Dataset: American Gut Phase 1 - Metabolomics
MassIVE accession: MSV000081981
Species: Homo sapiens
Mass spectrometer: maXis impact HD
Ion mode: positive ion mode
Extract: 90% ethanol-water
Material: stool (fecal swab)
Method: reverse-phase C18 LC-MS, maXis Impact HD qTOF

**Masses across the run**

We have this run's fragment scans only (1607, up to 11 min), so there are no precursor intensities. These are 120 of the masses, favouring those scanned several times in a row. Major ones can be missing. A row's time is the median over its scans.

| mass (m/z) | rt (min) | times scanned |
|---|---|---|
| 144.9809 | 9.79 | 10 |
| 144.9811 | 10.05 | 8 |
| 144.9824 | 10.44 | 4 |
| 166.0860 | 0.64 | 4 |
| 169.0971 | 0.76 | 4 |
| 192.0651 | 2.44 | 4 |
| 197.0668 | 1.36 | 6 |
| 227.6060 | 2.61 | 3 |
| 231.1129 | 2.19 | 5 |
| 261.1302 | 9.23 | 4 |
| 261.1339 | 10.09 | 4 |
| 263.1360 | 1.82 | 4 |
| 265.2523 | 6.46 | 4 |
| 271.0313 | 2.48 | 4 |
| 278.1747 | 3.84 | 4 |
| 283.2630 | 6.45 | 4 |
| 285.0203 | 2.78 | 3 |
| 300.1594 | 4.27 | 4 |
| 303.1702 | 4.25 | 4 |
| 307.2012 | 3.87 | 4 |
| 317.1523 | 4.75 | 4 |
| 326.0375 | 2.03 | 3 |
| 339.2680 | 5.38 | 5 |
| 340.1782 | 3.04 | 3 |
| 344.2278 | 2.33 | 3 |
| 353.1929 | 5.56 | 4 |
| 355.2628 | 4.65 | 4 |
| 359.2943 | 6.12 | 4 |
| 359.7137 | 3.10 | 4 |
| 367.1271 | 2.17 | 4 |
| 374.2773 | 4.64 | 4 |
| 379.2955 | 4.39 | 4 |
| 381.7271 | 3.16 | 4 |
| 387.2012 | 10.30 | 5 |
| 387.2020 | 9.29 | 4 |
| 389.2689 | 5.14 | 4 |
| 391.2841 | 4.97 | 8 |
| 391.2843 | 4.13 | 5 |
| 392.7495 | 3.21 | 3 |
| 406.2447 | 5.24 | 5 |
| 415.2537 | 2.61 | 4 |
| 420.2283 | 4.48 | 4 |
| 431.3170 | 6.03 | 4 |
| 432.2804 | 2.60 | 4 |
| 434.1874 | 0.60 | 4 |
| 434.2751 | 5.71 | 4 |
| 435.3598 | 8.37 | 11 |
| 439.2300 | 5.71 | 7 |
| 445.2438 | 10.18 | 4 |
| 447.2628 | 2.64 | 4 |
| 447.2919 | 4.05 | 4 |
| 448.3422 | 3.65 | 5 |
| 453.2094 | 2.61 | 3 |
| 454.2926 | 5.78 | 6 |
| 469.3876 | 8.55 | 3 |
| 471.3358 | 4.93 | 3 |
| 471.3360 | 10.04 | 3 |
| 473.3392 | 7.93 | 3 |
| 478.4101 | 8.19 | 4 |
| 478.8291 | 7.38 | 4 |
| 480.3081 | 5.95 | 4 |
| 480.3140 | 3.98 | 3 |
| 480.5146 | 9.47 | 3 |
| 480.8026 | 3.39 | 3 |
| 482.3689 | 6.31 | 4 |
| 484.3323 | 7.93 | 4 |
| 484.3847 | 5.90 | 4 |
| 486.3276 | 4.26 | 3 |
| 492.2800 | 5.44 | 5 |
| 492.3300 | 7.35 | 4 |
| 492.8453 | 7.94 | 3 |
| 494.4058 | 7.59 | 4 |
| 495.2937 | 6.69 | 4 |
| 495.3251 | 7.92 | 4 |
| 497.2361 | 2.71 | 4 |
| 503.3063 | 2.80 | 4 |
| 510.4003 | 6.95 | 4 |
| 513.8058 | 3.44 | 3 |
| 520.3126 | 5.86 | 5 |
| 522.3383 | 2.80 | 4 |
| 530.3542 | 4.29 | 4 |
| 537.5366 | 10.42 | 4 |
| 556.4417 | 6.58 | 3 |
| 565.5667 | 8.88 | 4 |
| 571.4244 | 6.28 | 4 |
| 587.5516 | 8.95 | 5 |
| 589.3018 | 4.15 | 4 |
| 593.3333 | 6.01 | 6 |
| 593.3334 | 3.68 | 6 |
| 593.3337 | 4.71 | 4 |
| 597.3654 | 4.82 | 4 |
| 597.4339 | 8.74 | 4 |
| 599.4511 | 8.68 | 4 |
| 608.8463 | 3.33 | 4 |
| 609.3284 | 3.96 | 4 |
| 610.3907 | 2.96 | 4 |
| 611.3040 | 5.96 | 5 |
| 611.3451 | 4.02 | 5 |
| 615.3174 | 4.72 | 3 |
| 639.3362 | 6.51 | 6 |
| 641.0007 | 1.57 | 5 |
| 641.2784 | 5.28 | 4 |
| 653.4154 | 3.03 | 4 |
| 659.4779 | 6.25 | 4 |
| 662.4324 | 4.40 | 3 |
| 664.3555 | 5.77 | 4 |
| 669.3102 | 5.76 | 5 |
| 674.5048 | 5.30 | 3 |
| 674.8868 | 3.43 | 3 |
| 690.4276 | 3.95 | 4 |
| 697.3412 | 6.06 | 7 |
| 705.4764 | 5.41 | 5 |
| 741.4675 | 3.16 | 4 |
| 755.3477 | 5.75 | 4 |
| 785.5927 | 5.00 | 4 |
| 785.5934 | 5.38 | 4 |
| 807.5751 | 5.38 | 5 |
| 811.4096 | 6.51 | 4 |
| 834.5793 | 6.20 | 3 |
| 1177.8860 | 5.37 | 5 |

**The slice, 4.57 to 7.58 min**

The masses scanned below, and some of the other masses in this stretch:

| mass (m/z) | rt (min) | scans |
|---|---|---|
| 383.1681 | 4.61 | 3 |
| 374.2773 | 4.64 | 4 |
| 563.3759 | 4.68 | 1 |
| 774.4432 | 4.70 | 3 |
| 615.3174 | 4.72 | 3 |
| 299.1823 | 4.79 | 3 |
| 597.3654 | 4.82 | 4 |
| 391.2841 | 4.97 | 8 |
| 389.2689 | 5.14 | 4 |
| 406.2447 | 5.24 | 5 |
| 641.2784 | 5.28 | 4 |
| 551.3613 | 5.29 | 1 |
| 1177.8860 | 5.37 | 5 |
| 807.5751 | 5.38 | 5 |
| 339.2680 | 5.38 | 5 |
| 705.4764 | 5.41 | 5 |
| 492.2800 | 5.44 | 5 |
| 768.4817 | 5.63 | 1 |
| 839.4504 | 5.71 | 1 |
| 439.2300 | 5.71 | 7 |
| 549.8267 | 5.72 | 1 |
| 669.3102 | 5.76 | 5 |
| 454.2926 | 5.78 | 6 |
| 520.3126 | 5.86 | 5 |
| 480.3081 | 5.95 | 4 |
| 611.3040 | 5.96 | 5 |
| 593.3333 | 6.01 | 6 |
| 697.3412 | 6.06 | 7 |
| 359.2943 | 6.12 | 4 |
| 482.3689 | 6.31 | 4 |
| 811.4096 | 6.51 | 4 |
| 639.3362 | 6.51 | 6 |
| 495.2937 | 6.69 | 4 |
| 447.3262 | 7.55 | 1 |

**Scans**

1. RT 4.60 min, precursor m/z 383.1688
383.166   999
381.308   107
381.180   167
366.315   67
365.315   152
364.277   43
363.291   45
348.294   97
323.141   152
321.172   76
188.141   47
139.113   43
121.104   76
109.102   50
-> Best ion formula, uncertain: C17H28NaO8+. This scan alone may not settle the call.

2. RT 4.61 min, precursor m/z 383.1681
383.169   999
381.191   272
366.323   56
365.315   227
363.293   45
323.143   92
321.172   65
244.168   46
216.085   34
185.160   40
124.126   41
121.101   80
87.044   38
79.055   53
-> Best ion formula, uncertain: C17H28NaO8+. This scan alone may not settle the call.

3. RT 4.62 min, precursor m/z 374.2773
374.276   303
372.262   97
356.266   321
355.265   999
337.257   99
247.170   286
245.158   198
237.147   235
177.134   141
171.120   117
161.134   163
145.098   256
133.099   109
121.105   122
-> Formula: undetermined. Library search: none.

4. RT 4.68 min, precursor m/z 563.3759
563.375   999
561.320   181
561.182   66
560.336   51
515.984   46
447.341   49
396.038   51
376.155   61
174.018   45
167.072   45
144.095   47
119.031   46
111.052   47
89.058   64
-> Composition C27H56NaO10+; not identified further. Another ion of the same compound would help confirm this.

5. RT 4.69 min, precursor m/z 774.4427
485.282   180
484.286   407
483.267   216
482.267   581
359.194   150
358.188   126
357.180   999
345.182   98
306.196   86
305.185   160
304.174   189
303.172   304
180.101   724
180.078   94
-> Best ion formula, uncertain: C43H60N5O8+. (p = 0.60).
Peaks: 485.282 C31H37N2O3+ | 484.286 C32H38NO3+ | 483.267 C24H39N2O8+ | 357.180 C20H25N2O4+ | 345.182 C19H25N2O4+ | 306.196 C20H24N3+ | 305.185 C17H25N2O3+ | 304.174 C14H26NO6+ | 180.101 C10H14NO2+

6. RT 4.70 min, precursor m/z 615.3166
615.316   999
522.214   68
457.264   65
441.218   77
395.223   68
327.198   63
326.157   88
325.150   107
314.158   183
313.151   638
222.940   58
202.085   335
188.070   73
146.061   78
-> Best ion formula, uncertain: C33H44N4NaO6+. (p = 0.56).
Peaks: 615.316 C33H44N4NaO6+ (precursor) | 457.264 C24H38N2NaO5+ (C9H6N2O lost) | 327.198 C13H28N4NaO4+ | 326.157 C14H25NNaO6+ | 202.085 C12H12NO2+ | 188.070 C11H10NO2+
Ranked candidates for C33H44N4O6 [M+Na]+: Urobilinogen, CCC1=C(C)C(Cc2[nH]c(Cc3[nH]c(CC4NC(=O)C(C)=C4CC)c(C)c3CCC(=O)O)c(CCC(=O)O)c2C)NC1=O: 0.47 | not listed: 0.53

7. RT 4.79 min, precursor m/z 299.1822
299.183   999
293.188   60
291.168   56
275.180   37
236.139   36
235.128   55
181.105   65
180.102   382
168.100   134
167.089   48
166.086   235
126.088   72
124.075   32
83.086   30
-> Composition C14H28NaO5+; not identified further. Another ion of the same compound would help confirm this.

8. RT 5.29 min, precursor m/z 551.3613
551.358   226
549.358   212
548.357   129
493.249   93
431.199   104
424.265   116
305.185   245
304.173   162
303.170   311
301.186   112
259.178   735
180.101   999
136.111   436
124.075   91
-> Formula: undetermined. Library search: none.

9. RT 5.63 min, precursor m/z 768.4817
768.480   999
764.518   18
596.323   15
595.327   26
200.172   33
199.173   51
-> Best ion formula, uncertain: C36H72NaO15+. The selected precursor is its M+1 isotope peak.

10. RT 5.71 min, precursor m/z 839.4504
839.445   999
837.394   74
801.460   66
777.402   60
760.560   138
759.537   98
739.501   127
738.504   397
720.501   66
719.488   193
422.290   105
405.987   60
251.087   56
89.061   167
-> Formula: undetermined. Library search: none.

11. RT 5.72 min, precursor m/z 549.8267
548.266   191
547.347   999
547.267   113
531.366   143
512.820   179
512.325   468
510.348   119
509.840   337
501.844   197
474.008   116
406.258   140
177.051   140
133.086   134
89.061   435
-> Small ions: 133.086 C6H13O3+. Formula: undetermined. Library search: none.

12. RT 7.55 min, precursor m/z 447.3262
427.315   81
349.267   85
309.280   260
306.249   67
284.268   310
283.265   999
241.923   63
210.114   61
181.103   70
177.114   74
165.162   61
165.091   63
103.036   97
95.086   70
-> Small ions: 95.086 C7H11+. Formula: undetermined. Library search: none.

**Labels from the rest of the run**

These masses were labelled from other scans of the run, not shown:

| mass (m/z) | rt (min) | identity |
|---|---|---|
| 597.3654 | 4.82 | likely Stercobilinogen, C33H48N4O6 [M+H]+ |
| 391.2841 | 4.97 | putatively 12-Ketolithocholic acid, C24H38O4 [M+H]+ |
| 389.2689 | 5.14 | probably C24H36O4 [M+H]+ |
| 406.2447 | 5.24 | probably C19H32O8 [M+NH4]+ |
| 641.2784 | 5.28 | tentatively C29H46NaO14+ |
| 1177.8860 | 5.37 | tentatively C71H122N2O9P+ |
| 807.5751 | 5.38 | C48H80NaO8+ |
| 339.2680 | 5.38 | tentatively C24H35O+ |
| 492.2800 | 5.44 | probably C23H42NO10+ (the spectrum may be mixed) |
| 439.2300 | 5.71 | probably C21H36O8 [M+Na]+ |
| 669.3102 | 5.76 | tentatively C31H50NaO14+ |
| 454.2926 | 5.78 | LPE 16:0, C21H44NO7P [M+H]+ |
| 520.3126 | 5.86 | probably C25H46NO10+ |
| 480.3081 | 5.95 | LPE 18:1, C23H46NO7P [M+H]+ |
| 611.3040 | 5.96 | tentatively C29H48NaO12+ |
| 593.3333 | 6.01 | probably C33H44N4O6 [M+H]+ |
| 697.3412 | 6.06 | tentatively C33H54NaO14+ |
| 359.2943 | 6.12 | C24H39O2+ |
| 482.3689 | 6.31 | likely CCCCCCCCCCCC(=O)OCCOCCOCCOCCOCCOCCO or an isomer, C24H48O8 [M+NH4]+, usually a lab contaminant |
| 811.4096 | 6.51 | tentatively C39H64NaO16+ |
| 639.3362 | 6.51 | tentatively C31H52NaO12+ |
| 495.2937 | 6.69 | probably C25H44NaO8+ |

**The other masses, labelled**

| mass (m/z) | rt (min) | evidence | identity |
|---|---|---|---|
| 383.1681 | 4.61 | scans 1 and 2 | tentatively C17H28NaO8+ |
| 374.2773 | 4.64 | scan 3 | unlabelled |
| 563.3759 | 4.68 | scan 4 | probably C27H56NaO10+ |
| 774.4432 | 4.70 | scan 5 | tentatively C43H60N5O8+ |
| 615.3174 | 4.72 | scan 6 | tentatively C33H44N4NaO6+ |
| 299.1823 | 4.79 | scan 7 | probably C14H28NaO5+ |
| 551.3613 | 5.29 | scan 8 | unlabelled |
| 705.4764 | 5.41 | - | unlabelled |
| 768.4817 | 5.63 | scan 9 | perhaps an isotope peak of C36H72NaO15+ |
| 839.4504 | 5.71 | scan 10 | unlabelled |
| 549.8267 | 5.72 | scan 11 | unlabelled |
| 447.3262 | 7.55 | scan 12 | unlabelled |